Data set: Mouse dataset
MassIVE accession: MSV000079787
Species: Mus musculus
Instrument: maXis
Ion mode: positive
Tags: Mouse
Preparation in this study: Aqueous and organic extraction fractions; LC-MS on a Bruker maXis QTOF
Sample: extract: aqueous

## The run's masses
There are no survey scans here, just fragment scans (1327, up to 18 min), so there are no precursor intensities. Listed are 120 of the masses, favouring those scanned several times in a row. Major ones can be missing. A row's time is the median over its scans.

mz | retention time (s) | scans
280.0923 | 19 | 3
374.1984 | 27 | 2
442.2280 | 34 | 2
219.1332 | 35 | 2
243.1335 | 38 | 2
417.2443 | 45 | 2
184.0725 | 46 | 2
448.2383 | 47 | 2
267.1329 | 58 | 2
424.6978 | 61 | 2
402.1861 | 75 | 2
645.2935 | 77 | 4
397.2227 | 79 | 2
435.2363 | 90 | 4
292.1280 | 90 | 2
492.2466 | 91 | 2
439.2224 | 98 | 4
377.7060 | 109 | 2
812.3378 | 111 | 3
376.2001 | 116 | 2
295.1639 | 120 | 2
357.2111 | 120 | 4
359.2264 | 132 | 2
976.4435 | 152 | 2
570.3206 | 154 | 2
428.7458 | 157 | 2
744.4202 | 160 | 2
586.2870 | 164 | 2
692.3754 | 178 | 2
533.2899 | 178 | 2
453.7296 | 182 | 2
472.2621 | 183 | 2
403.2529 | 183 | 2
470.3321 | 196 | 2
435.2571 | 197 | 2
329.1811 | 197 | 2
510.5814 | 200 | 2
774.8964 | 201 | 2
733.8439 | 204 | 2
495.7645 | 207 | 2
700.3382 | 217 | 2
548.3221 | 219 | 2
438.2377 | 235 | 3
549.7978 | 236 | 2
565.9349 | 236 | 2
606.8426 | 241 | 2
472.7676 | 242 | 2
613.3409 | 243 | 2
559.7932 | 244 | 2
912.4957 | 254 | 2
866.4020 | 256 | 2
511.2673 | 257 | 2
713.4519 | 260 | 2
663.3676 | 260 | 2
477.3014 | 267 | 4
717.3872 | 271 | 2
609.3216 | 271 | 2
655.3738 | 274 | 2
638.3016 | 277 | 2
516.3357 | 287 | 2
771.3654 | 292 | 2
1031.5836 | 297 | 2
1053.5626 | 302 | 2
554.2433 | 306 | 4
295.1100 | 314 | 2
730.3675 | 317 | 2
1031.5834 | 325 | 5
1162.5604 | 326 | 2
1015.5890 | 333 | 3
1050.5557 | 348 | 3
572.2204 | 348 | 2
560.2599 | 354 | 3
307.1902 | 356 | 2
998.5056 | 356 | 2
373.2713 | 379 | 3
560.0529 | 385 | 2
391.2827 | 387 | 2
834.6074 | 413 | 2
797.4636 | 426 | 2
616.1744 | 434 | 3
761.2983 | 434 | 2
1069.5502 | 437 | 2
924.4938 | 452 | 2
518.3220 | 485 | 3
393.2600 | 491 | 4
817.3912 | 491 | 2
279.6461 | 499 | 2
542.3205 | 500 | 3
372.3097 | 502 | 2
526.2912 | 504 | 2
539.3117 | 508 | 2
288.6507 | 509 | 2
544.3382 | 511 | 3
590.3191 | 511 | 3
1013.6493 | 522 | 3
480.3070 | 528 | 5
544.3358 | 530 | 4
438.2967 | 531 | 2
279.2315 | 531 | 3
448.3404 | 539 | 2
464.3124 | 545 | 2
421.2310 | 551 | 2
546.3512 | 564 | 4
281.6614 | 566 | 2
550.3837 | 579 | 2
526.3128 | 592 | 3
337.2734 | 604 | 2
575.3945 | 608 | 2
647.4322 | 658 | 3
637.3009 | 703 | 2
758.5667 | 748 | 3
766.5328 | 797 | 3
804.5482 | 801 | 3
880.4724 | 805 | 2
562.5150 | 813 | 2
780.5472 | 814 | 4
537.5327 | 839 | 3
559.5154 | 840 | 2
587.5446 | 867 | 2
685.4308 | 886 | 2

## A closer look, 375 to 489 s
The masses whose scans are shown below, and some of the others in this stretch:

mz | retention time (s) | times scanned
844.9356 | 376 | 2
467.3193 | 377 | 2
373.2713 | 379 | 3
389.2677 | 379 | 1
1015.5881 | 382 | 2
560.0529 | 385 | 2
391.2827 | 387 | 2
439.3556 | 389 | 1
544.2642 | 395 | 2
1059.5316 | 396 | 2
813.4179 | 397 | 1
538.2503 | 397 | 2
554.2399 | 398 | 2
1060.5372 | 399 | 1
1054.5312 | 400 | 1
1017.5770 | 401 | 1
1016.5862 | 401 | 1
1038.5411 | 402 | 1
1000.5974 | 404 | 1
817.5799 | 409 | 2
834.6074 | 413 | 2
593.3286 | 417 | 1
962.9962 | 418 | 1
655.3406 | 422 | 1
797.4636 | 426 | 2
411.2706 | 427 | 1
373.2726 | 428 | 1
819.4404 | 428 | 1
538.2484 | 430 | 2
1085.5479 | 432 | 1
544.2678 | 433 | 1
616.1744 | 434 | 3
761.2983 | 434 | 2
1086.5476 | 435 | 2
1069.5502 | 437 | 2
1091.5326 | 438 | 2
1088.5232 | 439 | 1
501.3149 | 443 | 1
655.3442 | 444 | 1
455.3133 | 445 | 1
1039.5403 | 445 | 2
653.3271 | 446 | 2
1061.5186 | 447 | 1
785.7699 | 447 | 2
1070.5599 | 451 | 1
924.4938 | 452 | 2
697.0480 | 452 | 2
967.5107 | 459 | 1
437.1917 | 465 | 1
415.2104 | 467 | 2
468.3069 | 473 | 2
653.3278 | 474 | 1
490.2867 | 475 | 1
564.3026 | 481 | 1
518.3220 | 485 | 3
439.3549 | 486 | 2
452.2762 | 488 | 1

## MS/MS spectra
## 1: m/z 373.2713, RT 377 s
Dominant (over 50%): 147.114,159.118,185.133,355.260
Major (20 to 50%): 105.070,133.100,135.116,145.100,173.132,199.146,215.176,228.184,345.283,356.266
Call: Composition C24H37O3+; not identified further. Estimated probability 0.99.
Peak assignments:
- 105.070: C8H9+
- 133.100: C10H13+
- 135.116: C10H15+
- 145.100: C11H13+
- 173.132: C13H17+
- 185.133: C14H17+
- 199.146: C15H19+
- 355.260: C24H35O2+ (H2O lost)

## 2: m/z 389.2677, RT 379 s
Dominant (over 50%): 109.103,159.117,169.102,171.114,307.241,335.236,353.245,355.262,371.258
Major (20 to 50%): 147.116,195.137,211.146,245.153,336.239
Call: Composition C24H37O4+; not identified further. Estimated probability 1.00.
Peak assignments:
- 147.116: C11H15+
- 159.117: C12H15+
- 169.102: C13H13+
- 195.137: C12H19O2+
- 211.146: C16H19+
- 245.153: C16H21O2+
- 307.241: C23H31+
- 335.236: C24H31O+ (3 H2O lost)
- 353.245: C24H33O2+ (2 H2O lost)
- 371.258: C24H35O3+ (H2O lost)

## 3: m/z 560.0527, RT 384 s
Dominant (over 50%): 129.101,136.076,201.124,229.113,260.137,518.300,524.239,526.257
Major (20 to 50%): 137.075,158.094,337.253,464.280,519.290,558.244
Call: No confident match or formula.

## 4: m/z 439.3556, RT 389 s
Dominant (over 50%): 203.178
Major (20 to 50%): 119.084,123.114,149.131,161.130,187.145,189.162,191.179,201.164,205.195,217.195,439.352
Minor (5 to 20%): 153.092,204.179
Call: Composition C30H47O2+; not identified further. Estimated probability 0.99. Class: Prenol lipids.
Peak assignments:
- 149.131: C11H17+
- 153.092: C9H13O2+
- 189.162: C14H21+
- 191.179: C14H23+
- 201.164: C15H21+
- 203.178: C15H23+
- 205.195: C15H25+
- 217.195: C16H25+
- 439.352: C30H47O2+ precursor

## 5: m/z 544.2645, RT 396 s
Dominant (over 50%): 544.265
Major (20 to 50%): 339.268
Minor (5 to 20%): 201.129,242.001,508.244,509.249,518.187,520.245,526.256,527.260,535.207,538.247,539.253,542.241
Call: Mass differences fit H2O to 526.256, 2 H2O to 508.244.

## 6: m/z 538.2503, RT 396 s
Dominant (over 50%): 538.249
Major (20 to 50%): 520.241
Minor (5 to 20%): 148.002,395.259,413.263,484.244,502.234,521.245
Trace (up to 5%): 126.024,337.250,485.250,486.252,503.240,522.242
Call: Formula candidates: C27H37N3NaO7+, score 0.31. Mass differences fit H2O to 520.241.

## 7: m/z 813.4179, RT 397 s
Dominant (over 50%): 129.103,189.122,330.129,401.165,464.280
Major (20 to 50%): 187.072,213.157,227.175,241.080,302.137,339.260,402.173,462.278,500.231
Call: Unassigned.

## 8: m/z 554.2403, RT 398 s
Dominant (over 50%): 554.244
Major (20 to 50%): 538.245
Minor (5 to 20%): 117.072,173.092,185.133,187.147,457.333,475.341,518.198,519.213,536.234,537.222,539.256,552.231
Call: Formula candidates: C30H34F2N3O5+, score 0.14. Mass differences fit H2O to 536.234.

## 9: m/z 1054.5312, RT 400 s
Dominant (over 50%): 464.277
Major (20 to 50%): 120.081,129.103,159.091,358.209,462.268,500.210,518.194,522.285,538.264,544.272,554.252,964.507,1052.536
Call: No confident match or formula.

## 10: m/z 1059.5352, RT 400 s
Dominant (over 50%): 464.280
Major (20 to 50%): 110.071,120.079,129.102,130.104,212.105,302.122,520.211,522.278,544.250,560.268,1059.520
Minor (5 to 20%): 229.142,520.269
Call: Ion formula probably C52H89KN2NaO12S2+. Another ion of the same compound would help confirm this. Estimated probability 0.68.

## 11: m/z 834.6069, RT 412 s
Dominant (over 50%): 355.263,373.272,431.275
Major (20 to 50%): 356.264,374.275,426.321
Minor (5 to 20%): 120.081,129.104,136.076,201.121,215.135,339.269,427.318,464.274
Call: Composition C48H84NO10+; not identified further. Estimated probability 0.97.
Peak assignments:
- 339.269: C24H35O+
- 355.263: C24H35O2+
- 373.272: C24H37O3+
- 426.321: C24H44NO5+
- 427.318: C28H43O3+

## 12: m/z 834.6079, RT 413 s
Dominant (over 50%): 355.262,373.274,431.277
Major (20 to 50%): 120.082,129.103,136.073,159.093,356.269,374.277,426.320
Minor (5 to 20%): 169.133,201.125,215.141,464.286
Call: Ion formula probably C48H84NO10+. Estimated probability 0.76.
Peak assignments:
- 215.141: C15H19O+
- 355.262: C24H35O2+
- 373.274: C24H37O3+
- 426.320: C24H44NO5+
- 431.277: C26H39O5+
- 464.286: C22H42NO9+

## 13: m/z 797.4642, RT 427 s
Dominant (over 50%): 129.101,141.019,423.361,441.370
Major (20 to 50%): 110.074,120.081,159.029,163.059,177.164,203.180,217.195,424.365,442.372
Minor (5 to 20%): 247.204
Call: Unknown.

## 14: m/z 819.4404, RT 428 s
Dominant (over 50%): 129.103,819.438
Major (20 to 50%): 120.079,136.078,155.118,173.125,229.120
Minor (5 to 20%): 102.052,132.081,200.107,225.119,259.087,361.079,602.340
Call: Fragments with one fitting formula: 132.081 C9H10N+.

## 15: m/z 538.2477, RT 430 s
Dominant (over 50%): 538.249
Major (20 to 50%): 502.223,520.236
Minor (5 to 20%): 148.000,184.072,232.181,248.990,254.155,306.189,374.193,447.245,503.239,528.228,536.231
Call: Mass differences fit H2O to 520.236.

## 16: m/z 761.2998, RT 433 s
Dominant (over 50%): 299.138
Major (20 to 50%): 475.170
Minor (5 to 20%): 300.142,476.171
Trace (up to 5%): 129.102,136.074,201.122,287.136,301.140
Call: Tentatively Bilirubin glucuronide, C=CC1=C(C)C(=Cc2[nH]c(Cc3[nH]c(C=C4NC(=O)C(C)=C4C=C)c(C)c3CCC(=O)O)c(CCC(=O)OC3OC(C(=O)O)C(O)C(O)C3O)c2C)NC1=O or a related isomer (C39H44N4O12, [M+H]+). Estimated probability 0.52.
Peak assignments:
- 299.138: C17H19N2O3+
Chance of each structure for C39H44N4O12 [M+H]+:
- 23% Bilirubin glucuronide, C=CC1=C(C)C(=Cc2[nH]c(Cc3[nH]c(C=C4NC(=O)C(C)=C4C=C)c(C)c3CCC(=O)O)c(CCC(=O)OC3OC(C(=O)O)C(O)C(O)C3O)c2C)NC1=O
- 21% mono(glucosyluronic acid)bilirubin, C=CC1=C(C)C(=Cc2[nH]c(Cc3[nH]c(C=C4NC(=O)C(C)=C4C=C)c(C)c3CCC(=O)OC3OC(C(=O)O)C(O)C(O)C3O)c(CCC(=O)O)c2C)NC1=O
- 3% C=CC1=C(C)C(=Cc2[nH]c(Cc3[nH]c(C=C4NC(=O)C(C)=C4C=C)c(C)c3CCC(=O)O)c(CCC(=O)OC3C(O)C(O)OC(C(=O)O)C3O)c2C)NC1=O
- 3% C=CC1=C(C)C(=Cc2[nH]c(Cc3[nH]c(C=C4NC(=O)C(C)=C4C=C)c(C)c3CCC(=O)O)c(CCC(=O)OC3C(O)OC(C(=O)O)C(O)C3O)c2C)NC1=O
- 50% something else

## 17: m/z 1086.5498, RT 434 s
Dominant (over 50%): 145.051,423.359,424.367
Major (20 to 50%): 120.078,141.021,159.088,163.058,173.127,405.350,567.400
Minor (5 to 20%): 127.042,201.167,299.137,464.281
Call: Composition C54H85O22+; not identified further. What was isolated is the M+1 isotope of that ion.

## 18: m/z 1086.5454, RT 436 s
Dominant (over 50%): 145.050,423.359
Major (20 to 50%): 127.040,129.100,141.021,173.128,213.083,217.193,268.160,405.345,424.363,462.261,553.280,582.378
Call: Ion formula probably C54H85O22+. What was isolated is the M+1 isotope of that ion.

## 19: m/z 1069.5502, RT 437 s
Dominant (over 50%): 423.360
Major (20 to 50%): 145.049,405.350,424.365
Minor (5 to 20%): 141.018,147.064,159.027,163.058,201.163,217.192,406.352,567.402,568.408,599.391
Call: Likely Soyasaponin bg, CC1=C(O)C(=O)CC(OC2CC(C)(C)CC3C4=CCC5C6(C)CCC(OC7OC(C(=O)O)C(O)C(O)C7OC7OC(CO)C(O)C(O)C7OC7OC(C)C(O)C(O)C7O)C(C)(CO)C6CCC5(C)C4(C)CCC23C)O1 or a close isomer (C54H84O21, [M+H]+). Estimated probability 0.71.
Peak assignments:
- 141.018: C6H5O4+
- 145.049: C6H9O4+
- 147.064: C6H11O4+
- 159.027: C6H7O5+
- 163.058: C6H11O5+
- 201.163: C15H21+
- 405.350: C30H45+
- 423.360: C30H47O+
- 599.391: C36H55O7+

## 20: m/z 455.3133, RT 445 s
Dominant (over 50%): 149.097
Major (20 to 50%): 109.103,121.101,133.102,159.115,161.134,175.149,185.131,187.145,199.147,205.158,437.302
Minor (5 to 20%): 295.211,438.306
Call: Composition C29H43O4+; not identified further. Estimated probability 1.00.
Peak assignments:
- 121.101: C9H13+
- 133.102: C10H13+
- 149.097: C10H13O+
- 159.115: C12H15+
- 161.134: C12H17+
- 175.149: C13H19+
- 185.131: C14H17+
- 199.147: C15H19+
- 205.158: C14H21O+
- 437.302: C29H41O3+ (H2O lost)

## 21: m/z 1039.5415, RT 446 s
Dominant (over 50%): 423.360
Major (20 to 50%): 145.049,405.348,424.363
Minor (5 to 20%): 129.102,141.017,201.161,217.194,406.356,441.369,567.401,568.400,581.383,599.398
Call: Not annotated.

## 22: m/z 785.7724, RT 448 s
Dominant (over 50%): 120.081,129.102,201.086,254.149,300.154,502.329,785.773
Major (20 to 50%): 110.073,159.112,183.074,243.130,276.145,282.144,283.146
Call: Unknown.

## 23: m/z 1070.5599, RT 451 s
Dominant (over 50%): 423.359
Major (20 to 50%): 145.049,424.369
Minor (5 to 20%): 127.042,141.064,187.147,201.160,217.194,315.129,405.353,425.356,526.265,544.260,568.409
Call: Ion formula probably C53H84NO21+. This scan alone may not settle the call. Estimated probability 0.74.
Peak assignments:
- 145.049: C6H9O4+
- 187.147: C14H19+
- 217.194: C16H25+
- 315.129: C11H23O10+
- 423.359: C30H47O+

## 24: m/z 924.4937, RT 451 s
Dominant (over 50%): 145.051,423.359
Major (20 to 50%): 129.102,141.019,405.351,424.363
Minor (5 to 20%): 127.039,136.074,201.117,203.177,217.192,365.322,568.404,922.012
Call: Not annotated.

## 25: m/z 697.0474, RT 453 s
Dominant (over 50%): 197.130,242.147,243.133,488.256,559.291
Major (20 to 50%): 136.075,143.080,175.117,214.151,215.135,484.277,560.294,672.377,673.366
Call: Unknown.

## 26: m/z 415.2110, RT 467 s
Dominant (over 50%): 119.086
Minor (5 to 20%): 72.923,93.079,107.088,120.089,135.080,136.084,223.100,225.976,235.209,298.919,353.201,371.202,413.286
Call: Ion formula probably C24H31O6+. Estimated probability 0.80.
Peak assignments:
- 119.086: C9H11+
- 135.080: C9H11O+

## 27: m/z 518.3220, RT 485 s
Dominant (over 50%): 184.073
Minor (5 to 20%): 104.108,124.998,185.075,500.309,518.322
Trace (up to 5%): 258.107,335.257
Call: C26H49NO7P+; most likely C26H48NO7P as [M+H]+. No structure assigned. Estimated probability 0.86.
Peak assignments:
- 104.108: C5H14NO+
- 124.998: C2H6O4P+
- 184.073: C5H15NO4P+
- 500.309: C26H47NO6P+ (H2O lost)
- 518.322: C26H49NO7P+ precursor

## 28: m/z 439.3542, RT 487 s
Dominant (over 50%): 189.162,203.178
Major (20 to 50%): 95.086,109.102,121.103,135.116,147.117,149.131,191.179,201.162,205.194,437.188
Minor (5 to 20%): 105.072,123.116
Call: Composition C30H47O2+; not identified further. Estimated probability 1.00.
Peak assignments:
- 95.086: C7H11+
- 109.102: C8H13+
- 123.116: C9H15+
- 135.116: C10H15+
- 147.117: C11H15+
- 149.131: C11H17+
- 189.162: C14H21+
- 191.179: C14H23+
- 201.162: C15H21+
- 203.178: C15H23+
- 205.194: C15H25+

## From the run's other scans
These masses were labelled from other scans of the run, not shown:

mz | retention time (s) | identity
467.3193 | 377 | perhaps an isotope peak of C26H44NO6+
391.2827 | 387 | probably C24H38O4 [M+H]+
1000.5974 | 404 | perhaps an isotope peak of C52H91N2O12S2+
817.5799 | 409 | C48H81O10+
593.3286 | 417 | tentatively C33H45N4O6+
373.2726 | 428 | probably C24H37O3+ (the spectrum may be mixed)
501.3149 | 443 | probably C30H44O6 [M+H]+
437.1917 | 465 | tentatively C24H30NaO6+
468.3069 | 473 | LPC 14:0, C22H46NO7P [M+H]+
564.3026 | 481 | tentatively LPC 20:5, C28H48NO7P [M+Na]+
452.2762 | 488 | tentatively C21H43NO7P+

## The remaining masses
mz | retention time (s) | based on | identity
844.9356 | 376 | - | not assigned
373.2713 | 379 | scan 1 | C24H37O3+
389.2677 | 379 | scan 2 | C24H37O4+
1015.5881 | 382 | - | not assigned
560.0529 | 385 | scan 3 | not assigned
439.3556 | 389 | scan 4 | C30H47O2+
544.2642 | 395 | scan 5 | not assigned
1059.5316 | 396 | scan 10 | tentatively C52H89KN2NaO12S2+
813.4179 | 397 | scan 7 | not assigned
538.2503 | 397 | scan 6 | not assigned
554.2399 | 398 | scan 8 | not assigned
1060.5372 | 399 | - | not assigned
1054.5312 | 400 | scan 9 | not assigned
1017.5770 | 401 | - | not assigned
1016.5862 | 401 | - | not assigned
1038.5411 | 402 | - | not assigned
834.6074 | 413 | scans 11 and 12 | C48H84NO10+
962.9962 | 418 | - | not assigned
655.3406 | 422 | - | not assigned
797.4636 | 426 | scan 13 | not assigned
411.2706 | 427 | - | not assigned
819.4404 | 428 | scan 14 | not assigned
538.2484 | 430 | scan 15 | not assigned
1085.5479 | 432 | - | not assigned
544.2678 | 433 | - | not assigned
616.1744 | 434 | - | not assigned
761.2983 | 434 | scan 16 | tentatively Bilirubin glucuronide or an isomer, C39H44N4O12 [M+H]+
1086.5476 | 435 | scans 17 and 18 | perhaps an isotope peak of C54H85O22+
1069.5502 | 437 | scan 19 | likely Soyasaponin bg or an isomer, C54H84O21 [M+H]+
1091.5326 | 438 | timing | probably [M+Na]+ of the molecule that gives 1069.5502 (likely Soyasaponin bg or an isomer)
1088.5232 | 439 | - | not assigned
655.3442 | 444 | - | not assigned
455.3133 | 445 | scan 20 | C29H43O4+
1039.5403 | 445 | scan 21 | not assigned
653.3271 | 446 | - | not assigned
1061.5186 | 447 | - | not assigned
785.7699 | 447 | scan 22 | not assigned
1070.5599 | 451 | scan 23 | tentatively C53H84NO21+
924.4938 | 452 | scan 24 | not assigned
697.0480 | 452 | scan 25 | not assigned
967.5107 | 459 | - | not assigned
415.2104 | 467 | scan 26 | tentatively C24H31O6+
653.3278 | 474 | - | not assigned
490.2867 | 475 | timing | probably [M+Na]+ of the molecule that gives 468.3069 (LPC 14:0)
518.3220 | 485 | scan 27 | probably C26H48NO7P [M+H]+
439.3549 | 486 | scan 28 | C30H47O2+

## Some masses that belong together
- At 437 s, 2 masses probably come from one molecule, likely Soyasaponin bg or an isomer (C54H84O21): 1069.5502 [M+H]+ and 1091.5326 [M+Na]+.
- At 473 s, 2 masses probably come from one molecule, LPC 14:0 (C22H46NO7P): 468.3069 [M+H]+ and 490.2867 [M+Na]+.